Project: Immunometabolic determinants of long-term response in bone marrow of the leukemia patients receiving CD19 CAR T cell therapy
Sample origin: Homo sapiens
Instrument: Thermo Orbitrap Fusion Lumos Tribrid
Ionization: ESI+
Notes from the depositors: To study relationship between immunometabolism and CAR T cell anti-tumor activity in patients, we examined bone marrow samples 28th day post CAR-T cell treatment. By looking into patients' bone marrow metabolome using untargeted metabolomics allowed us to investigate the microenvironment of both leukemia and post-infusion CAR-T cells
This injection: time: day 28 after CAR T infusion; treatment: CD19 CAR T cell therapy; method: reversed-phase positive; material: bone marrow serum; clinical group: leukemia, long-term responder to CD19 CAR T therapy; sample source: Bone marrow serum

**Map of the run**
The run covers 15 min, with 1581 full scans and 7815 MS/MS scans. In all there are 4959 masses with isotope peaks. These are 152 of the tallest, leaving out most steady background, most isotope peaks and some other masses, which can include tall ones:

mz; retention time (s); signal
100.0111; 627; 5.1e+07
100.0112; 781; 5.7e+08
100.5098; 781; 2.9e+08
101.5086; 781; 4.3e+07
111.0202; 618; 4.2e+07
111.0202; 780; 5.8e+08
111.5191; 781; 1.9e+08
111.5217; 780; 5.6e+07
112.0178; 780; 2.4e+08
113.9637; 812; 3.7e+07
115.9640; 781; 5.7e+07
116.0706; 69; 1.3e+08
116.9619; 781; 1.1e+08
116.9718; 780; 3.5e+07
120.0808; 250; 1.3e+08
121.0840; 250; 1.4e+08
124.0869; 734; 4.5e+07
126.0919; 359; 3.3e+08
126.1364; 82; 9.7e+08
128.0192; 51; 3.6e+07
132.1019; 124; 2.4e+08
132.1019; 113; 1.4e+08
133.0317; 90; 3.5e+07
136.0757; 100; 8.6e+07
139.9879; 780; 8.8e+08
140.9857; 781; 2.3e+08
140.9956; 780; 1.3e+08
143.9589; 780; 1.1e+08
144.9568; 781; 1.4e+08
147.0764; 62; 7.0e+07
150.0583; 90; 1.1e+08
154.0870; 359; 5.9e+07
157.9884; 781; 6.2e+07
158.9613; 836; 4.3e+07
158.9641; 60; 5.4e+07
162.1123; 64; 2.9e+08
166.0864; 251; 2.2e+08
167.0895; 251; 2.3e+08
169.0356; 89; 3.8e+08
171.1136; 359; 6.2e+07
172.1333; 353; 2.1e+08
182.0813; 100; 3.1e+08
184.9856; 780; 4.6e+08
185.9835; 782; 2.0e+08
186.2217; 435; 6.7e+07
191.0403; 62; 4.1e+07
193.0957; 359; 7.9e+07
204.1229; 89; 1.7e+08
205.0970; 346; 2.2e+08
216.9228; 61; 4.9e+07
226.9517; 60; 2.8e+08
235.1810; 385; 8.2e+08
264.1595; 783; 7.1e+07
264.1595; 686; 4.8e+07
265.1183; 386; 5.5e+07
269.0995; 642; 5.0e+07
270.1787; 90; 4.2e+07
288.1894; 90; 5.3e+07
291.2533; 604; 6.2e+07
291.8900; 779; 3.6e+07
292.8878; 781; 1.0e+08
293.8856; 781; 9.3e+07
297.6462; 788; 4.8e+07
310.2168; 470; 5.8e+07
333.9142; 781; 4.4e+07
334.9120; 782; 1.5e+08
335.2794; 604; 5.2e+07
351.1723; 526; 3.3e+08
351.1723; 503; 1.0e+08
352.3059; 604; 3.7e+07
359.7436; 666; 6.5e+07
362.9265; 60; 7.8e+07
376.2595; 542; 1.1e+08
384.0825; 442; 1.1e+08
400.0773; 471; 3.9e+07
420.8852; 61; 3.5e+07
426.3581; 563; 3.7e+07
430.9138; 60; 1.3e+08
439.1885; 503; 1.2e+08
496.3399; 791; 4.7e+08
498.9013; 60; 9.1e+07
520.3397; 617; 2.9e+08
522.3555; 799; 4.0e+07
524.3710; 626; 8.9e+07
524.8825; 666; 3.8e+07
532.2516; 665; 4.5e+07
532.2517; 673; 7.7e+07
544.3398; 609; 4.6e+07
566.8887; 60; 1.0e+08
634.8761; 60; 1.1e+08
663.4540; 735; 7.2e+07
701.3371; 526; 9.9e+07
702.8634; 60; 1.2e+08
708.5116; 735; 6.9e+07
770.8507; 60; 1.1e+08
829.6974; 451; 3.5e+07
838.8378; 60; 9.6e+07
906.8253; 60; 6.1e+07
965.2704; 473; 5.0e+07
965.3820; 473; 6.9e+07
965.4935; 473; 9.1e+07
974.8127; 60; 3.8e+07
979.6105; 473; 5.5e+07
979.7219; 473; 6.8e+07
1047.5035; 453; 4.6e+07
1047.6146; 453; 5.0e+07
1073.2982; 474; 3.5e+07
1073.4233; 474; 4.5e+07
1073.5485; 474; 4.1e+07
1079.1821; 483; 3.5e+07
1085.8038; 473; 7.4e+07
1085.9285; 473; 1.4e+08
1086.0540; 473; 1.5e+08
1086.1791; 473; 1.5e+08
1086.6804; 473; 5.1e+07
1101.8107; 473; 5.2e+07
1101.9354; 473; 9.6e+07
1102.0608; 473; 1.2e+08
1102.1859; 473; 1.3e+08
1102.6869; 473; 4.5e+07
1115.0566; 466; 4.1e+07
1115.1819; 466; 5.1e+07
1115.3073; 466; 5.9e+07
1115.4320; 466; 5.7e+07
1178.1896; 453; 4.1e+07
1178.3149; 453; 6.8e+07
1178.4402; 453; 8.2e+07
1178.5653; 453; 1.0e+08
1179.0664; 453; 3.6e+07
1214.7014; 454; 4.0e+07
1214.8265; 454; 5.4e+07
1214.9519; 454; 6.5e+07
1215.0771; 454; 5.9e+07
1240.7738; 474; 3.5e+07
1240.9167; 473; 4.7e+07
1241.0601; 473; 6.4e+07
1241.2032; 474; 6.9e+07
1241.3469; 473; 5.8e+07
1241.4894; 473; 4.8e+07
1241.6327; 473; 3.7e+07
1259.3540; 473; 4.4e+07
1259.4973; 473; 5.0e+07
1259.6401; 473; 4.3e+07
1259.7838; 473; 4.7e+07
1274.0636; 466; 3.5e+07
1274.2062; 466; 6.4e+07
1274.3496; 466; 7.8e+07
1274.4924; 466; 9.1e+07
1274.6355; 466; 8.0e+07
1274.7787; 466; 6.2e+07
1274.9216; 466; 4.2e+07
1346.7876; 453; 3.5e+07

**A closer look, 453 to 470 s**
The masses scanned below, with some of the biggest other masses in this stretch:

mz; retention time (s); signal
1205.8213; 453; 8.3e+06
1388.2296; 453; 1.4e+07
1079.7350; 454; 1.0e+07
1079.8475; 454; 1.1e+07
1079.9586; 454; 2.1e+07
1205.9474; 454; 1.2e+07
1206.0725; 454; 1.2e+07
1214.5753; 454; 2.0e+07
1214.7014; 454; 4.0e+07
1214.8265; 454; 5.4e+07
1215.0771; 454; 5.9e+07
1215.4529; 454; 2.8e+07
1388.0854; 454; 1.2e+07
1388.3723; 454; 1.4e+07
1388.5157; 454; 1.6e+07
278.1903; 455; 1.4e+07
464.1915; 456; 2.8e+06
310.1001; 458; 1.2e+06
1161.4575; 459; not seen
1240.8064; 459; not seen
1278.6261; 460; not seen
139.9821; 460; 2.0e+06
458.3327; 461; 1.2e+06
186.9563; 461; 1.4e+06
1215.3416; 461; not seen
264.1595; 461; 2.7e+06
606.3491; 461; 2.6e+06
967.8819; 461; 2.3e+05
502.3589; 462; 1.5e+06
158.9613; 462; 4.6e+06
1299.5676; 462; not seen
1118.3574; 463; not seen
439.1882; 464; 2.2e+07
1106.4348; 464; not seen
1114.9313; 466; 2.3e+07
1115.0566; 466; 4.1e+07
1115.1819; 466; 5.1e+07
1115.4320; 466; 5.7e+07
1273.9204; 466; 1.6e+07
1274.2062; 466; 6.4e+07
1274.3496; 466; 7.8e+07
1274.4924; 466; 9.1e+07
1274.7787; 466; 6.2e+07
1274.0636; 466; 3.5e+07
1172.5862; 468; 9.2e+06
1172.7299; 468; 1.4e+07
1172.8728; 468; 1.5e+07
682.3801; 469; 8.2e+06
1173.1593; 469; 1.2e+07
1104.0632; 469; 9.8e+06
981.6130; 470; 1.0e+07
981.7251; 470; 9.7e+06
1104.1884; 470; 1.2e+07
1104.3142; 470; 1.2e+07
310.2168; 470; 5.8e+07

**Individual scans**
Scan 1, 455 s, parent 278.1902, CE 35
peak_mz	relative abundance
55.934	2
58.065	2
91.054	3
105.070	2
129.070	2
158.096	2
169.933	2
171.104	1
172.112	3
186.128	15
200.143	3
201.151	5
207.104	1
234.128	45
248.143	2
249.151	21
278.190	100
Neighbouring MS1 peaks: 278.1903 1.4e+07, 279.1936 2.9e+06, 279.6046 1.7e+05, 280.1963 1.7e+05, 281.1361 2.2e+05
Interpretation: Best ion formula, uncertain: C20H24N+. This spectrum alone may not be enough to confirm it.
Peaks: 278.190: C20H24N+ (precursor); 249.151: C18H19N+•; 248.143: C18H18N+; 234.128: C17H16N+; 201.151: C14H19N+•; 200.143: C14H18N+; 186.128: C13H16N+; 172.112: C12H14N+; 105.070: C8H9+; 91.054: C7H7+

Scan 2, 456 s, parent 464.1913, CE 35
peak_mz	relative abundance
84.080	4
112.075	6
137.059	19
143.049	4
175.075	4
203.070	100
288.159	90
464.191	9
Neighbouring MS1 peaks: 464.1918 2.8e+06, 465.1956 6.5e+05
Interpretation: Composition C23H30NO9+; not identified further. Class: Organooxygen compounds.
Peaks: 464.191: C23H30NO9+ (precursor); 288.159: C17H22NO3+; 203.070: C12H11O3+; 175.075: C11H11O2+; 137.059: C8H9O2+; 112.075: C6H10NO+

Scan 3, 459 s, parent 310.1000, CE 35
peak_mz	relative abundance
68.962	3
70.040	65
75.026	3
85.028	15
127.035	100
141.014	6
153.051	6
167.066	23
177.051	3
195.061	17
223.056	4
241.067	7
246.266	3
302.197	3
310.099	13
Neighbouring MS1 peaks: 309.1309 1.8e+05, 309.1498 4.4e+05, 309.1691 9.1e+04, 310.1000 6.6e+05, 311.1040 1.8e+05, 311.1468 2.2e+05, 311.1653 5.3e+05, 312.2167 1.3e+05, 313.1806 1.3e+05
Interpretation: C14H14F2N3O3+; most likely C14H13F2N3O3 as [M+H]+. No structure assigned. Class: Benzene and substituted derivatives.
Possible structures for C14H13F2N3O3 [M+H]+ (probability): 19% O=C(O)C1COC(Cn2cncn2)(c2ccc(F)cc2F)C1 (in silico); 5% O=C(O)C1(C(O)(Cn2cncn2)c2ccc(F)cc2F)CC1; 76% something else
Peaks: 310.099: C14H14F2N3O3+ (precursor); 241.067: C12H11F2O3+; 223.056: C12H9F2O2+; 195.061: C11H9F2O+; 167.066: C10H9F2+; 153.051: C9H7F2+; 141.014: C7H3F2O+; 127.035: C7H5F2+; 85.028: C4H5O2+

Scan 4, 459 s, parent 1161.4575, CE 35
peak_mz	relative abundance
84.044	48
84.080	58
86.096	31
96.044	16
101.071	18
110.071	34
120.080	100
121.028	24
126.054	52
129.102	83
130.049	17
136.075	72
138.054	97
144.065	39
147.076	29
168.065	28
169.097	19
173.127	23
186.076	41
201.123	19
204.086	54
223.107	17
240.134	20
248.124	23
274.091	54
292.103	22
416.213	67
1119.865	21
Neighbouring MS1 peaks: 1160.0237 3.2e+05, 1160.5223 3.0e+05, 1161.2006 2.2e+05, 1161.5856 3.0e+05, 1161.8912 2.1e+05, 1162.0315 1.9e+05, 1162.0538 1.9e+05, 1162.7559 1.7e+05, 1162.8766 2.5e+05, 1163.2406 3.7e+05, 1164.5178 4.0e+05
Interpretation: By mass alone: 173.127 C8H17N2O2+, 169.097 C8H13N2O2+, 168.065 C8H10NO3+, 147.076 C5H11N2O3+, 144.065 C6H10NO3+, 138.054 C7H8NO2+, 136.075 C8H10NO+, 130.049 C5H8NO3+, 129.102 C6H13N2O+, 126.054 C6H8NO2+, 120.080 C8H10N+, 110.071 C5H8N3+, 101.071 C4H9N2O+, 96.044 C5H6NO+, 86.096 C5H12N+, 84.080 C5H10N+, 84.044 C4H6NO+. Commonly read as 136.075 (tyrosine immonium), 120.080 (phenylalanine immonium), 110.071 (histidine immonium), though other structures fit. No formula scored well. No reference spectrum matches.

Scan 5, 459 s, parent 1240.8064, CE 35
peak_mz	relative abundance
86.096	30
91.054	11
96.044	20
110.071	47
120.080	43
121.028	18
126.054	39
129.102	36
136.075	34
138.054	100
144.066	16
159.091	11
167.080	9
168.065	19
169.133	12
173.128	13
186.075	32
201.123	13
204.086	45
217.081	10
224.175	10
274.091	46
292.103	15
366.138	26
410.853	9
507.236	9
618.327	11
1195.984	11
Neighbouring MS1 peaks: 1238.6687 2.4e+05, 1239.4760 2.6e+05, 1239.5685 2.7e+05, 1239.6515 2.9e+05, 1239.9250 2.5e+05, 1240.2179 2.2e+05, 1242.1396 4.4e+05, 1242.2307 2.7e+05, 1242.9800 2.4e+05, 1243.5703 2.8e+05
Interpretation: Best ion formula, uncertain: C62H111KN11O12+. Class: Peptidomimetics.
Peaks: 224.175: C12H22N3O+; 173.128: C8H17N2O2+; 169.133: C9H17N2O+; 168.065: C8H10NO3+; 167.080: C8H11N2O2+; 159.091: C10H11N2+; 144.066: C6H10NO3+; 138.054: C7H8NO2+; 136.075: C8H10NO+; 129.102: C6H13N2O+; 126.054: C6H8NO2+; 121.028: C7H5O2+; 120.080: C8H10N+; 110.071: C5H8N3+; 96.044: C5H6NO+; 91.054: C7H7+; 86.096: C5H12N+

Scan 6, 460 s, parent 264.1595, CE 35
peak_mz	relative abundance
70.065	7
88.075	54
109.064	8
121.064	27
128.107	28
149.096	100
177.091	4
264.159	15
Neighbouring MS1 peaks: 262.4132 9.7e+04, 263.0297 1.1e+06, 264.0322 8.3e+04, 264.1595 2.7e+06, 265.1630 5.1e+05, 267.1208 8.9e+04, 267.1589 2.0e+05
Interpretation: Composition C15H22NO3+; not identified further. Class: Organooxygen compounds.
Peaks: 264.159: C15H22NO3+ (precursor); 149.096: C10H13O+; 128.107: C7H14NO+; 121.064: C8H9O+; 109.064: C7H9O+; 88.075: C4H10NO+; 70.065: C4H8N+

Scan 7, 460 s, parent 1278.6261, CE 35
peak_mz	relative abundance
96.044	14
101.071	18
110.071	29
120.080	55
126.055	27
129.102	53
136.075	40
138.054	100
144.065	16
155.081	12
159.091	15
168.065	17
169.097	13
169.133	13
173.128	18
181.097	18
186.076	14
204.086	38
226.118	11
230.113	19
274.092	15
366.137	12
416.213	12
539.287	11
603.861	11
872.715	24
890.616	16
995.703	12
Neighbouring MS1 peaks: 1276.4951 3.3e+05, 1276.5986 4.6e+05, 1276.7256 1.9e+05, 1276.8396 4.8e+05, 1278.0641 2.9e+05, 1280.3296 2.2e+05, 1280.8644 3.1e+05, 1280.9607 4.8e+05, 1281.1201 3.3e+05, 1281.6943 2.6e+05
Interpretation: By mass alone: 173.128 C8H17N2O2+, 169.133 C9H17N2O+, 169.097 C8H13N2O2+, 168.065 C8H10NO3+, 159.091 C10H11N2+, 155.081 C7H11N2O2+, 144.065 C6H10NO3+, 138.054 C7H8NO2+, 136.075 C8H10NO+, 129.102 C6H13N2O+, 126.055 C6H8NO2+, 120.080 C8H10N+, 110.071 C5H8N3+, 101.071 C4H9N2O+, 96.044 C5H6NO+. Commonly read as 136.075 (tyrosine immonium), 120.080 (phenylalanine immonium), 110.071 (histidine immonium), though other structures fit. No formula scored well. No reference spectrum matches.

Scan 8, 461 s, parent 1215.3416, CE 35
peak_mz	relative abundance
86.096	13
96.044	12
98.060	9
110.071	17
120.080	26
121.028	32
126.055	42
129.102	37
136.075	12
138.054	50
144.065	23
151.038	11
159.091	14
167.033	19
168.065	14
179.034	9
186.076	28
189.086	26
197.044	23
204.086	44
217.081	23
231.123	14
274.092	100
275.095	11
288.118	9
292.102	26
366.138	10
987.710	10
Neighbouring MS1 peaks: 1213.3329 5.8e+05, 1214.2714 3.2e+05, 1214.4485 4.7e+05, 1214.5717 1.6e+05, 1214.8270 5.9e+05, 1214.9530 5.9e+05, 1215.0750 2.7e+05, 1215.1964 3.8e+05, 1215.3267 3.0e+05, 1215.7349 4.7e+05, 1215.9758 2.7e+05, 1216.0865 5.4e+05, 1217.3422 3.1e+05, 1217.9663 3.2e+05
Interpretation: By mass alone: 168.065 C8H10NO3+, 159.091 C10H11N2+, 144.065 C6H10NO3+, 138.054 C7H8NO2+, 136.075 C8H10NO+, 129.102 C6H13N2O+, 126.055 C6H8NO2+, 120.080 C8H10N+, 110.071 C5H8N3+, 98.060 C5H8NO+, 96.044 C5H6NO+, 86.096 C5H12N+. Commonly read as 120.080 (phenylalanine immonium), 110.071 (histidine immonium), though other structures fit. No formula scored well. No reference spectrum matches.

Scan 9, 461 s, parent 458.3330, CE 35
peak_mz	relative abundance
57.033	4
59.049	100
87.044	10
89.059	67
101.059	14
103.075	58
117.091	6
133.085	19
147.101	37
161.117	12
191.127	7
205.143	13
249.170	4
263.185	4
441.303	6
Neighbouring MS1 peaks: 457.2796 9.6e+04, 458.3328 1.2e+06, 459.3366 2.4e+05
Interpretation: C21H48NO9+; most likely C21H44O9 as [M+NH4]+. No structure assigned. Class: Organooxygen compounds.
Possible structures for C21H44O9 [M+NH4]+ (probability): 17% CCCCOCCOCCOCCOCCOCCOCCOCCOCCOC; 83% something else
Peaks: 441.303: C21H45O9+; 205.143: C10H21O4+; 191.127: C9H19O4+; 161.117: C8H17O3+; 147.101: C7H15O3+; 133.085: C6H13O3+; 117.091: C6H13O2+; 103.075: C5H11O2+; 101.059: C5H9O2+; 89.059: C4H9O2+; 87.044: C4H7O2+; 59.049: C3H7O+

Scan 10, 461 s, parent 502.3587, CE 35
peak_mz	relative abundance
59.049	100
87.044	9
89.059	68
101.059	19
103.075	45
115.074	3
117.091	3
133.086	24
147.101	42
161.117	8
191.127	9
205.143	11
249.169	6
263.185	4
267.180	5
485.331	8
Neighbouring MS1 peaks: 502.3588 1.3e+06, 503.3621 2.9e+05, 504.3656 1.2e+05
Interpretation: C23H52NO10+; most likely C23H48O10 as [M+NH4]+. No structure assigned. Class: Organooxygen compounds.
Possible structures for C23H48O10 [M+NH4]+ (probability): 20% CCCCOCCOCCOCCOCCOCCOCCOCCOCCOCCOC; 80% something else
Peaks: 485.331: C23H49O10+; 267.180: C12H27O6+; 249.169: C12H25O5+; 205.143: C10H21O4+; 191.127: C9H19O4+; 161.117: C8H17O3+; 147.101: C7H15O3+; 133.086: C6H13O3+; 103.075: C5H11O2+; 101.059: C5H9O2+; 89.059: C4H9O2+; 87.044: C4H7O2+; 59.049: C3H7O+

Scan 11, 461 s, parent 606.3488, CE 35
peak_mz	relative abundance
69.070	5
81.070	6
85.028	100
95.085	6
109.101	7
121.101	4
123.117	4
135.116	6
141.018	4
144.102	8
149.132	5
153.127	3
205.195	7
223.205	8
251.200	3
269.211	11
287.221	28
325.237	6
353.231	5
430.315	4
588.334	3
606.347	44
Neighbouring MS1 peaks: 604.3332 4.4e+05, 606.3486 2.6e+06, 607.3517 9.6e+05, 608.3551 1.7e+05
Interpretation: Best ion formula, uncertain: C29H52NO12+.
Peaks: 606.347: C29H52NO12+ (precursor); 353.231: C20H33O5+; 325.237: C19H33O4+; 287.221: C16H31O4+; 269.211: C16H29O3+; 223.205: C15H27O+; 205.195: C15H25+; 149.132: C11H17+; 144.102: C7H14NO2+; 135.116: C10H15+; 109.101: C8H13+; 95.085: C7H11+; 85.028: C4H5O2+; 81.070: C6H9+; 69.070: C5H9+

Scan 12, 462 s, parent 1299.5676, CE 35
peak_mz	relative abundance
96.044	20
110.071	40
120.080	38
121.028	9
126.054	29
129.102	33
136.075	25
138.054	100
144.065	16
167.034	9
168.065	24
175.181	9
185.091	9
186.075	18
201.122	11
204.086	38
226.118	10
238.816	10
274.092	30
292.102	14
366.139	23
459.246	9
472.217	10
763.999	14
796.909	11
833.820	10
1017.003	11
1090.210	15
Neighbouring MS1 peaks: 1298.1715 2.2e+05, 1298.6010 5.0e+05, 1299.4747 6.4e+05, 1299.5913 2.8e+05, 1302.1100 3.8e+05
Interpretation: By mass alone: 168.065 C8H10NO3+, 144.065 C6H10NO3+, 138.054 C7H8NO2+, 136.075 C8H10NO+, 129.102 C6H13N2O+, 126.054 C6H8NO2+, 120.080 C8H10N+, 110.071 C5H8N3+, 96.044 C5H6NO+. Commonly read as 136.075 (tyrosine immonium), 120.080 (phenylalanine immonium), 110.071 (histidine immonium), though other structures fit. No formula scored well. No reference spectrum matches.

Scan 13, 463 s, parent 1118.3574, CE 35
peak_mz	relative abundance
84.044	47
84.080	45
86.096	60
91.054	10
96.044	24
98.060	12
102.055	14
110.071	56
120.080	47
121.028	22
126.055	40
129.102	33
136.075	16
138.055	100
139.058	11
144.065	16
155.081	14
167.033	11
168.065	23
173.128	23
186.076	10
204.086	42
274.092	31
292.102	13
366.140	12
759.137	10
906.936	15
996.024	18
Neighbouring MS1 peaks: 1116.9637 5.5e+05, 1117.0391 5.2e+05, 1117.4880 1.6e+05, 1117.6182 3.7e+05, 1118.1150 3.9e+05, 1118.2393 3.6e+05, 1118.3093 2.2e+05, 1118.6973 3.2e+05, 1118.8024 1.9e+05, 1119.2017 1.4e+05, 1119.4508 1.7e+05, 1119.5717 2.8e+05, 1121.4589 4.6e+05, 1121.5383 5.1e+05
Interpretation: By mass alone: 173.128 C8H17N2O2+, 168.065 C8H10NO3+, 155.081 C7H11N2O2+, 144.065 C6H10NO3+, 138.055 C7H8NO2+, 136.075 C8H10NO+, 129.102 C6H13N2O+, 126.055 C6H8NO2+, 120.080 C8H10N+, 110.071 C5H8N3+, 102.055 C4H8NO2+, 98.060 C5H8NO+, 96.044 C5H6NO+, 91.054 C7H7+, 86.096 C5H12N+, 84.080 C5H10N+, 84.044 C4H6NO+. Commonly read as 136.075 (tyrosine immonium), 120.080 (phenylalanine immonium), 110.071 (histidine immonium), though other structures fit. No formula scored well. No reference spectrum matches.

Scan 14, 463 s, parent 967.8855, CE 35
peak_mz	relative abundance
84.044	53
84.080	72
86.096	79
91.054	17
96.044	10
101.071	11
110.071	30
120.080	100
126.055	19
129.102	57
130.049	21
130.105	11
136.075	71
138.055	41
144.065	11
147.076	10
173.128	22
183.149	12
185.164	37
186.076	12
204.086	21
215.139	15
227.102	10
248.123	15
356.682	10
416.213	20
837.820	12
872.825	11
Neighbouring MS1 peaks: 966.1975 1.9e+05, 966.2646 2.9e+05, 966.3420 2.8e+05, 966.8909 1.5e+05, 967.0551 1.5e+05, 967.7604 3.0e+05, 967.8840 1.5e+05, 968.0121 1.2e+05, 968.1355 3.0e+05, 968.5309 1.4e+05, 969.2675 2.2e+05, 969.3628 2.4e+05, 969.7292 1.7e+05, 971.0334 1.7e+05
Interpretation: By mass alone: 173.128 C8H17N2O2+, 147.076 C5H11N2O3+, 144.065 C6H10NO3+, 138.055 C7H8NO2+, 136.075 C8H10NO+, 130.049 C5H8NO3+, 129.102 C6H13N2O+, 126.055 C6H8NO2+, 120.080 C8H10N+, 110.071 C5H8N3+, 101.071 C4H9N2O+, 96.044 C5H6NO+, 91.054 C7H7+, 86.096 C5H12N+, 84.080 C5H10N+, 84.044 C4H6NO+. Commonly read as 136.075 (tyrosine immonium), 120.080 (phenylalanine immonium), 110.071 (histidine immonium), though other structures fit. No formula scored well. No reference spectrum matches. The spectrum may be mixed.

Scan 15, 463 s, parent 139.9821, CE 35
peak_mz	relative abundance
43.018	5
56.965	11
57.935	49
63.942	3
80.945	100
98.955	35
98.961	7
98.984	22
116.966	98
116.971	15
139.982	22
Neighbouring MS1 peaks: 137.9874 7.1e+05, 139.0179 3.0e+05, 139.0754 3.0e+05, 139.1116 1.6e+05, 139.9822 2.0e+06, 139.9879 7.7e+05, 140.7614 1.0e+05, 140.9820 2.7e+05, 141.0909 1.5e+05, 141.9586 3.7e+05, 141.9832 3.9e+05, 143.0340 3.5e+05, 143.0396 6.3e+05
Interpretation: Reads as inorganic or metal-containing ion.

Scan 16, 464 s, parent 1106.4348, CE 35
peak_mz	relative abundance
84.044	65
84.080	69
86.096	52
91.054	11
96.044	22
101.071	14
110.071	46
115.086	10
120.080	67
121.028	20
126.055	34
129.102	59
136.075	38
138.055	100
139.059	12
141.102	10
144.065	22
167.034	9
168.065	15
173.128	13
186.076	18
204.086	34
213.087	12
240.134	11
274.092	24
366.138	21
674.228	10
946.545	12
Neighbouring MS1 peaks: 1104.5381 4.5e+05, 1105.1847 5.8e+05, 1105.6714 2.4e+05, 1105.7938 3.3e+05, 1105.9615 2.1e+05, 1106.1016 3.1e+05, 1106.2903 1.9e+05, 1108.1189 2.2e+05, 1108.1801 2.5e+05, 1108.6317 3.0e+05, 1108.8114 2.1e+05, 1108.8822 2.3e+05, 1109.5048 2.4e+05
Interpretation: By mass alone: 173.128 C8H17N2O2+, 168.065 C8H10NO3+, 144.065 C6H10NO3+, 141.102 C7H13N2O+, 138.055 C7H8NO2+, 136.075 C8H10NO+, 129.102 C6H13N2O+, 126.055 C6H8NO2+, 120.080 C8H10N+, 115.086 C5H11N2O+, 110.071 C5H8N3+, 101.071 C4H9N2O+, 96.044 C5H6NO+, 91.054 C7H7+, 86.096 C5H12N+, 84.080 C5H10N+, 84.044 C4H6NO+. Commonly read as 136.075 (tyrosine immonium), 120.080 (phenylalanine immonium), 110.071 (histidine immonium), though other structures fit. No formula scored well. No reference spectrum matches.

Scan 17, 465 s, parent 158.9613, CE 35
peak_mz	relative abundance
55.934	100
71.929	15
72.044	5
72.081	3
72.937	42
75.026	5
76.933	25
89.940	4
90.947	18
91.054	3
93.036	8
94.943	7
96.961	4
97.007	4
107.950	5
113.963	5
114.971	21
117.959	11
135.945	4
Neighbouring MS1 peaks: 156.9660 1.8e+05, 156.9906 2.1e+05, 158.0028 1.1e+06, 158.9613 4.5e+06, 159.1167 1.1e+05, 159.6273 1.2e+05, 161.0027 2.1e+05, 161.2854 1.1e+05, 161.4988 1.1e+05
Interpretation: Reads as salt cluster ion.

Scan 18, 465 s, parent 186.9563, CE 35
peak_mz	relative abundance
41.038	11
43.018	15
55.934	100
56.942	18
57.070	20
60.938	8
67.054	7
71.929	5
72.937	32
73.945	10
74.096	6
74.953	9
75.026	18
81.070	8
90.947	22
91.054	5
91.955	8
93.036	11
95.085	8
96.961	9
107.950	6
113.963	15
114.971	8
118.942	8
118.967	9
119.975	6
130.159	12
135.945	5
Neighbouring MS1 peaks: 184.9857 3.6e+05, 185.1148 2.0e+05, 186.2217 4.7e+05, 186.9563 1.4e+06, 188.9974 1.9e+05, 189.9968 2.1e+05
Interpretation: Reads as inorganic or metal-containing ion.

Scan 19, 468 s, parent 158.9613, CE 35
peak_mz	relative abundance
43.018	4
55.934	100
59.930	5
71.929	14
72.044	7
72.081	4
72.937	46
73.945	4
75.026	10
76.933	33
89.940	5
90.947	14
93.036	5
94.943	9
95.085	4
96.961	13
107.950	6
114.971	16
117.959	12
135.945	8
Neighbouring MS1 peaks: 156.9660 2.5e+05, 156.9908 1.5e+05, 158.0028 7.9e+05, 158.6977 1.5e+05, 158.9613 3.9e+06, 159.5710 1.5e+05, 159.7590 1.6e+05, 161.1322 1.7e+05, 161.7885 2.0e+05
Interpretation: Reads as salt cluster ion.

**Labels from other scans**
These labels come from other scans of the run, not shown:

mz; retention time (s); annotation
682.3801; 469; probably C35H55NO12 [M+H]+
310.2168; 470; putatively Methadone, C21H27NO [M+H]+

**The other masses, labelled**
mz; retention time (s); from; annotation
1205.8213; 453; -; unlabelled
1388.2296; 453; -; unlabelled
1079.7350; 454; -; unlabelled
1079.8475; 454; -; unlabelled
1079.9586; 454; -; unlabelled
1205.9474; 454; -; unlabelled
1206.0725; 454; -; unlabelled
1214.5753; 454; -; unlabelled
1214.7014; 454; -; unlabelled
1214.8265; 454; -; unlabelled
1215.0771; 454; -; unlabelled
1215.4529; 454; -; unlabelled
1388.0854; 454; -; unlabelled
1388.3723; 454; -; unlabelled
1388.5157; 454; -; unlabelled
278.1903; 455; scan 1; tentatively C20H24N+
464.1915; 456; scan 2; C23H30NO9+
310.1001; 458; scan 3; probably C14H13F2N3O3 [M+H]+
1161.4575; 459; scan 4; unlabelled
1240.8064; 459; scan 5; tentatively C62H111KN11O12+ (not in the survey scan, so doubtful)
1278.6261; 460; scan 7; unlabelled
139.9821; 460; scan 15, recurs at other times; probably an inorganic or metal-containing ion (perhaps background, or a peak's tail)
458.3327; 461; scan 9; probably C21H44O9 [M+NH4]+
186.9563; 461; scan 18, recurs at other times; probably an inorganic or metal-containing ion (perhaps background, or a peak's tail)
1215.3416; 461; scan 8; unlabelled
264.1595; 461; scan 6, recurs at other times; C15H22NO3+ (perhaps background, or a peak's tail)
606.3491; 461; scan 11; tentatively C29H52NO12+
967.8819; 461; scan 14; unlabelled
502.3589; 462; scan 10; probably C23H48O10 [M+NH4]+
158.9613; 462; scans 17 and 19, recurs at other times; probably a salt cluster ion (perhaps background, or a peak's tail)
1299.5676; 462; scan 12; unlabelled
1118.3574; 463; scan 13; unlabelled
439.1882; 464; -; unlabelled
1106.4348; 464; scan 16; unlabelled
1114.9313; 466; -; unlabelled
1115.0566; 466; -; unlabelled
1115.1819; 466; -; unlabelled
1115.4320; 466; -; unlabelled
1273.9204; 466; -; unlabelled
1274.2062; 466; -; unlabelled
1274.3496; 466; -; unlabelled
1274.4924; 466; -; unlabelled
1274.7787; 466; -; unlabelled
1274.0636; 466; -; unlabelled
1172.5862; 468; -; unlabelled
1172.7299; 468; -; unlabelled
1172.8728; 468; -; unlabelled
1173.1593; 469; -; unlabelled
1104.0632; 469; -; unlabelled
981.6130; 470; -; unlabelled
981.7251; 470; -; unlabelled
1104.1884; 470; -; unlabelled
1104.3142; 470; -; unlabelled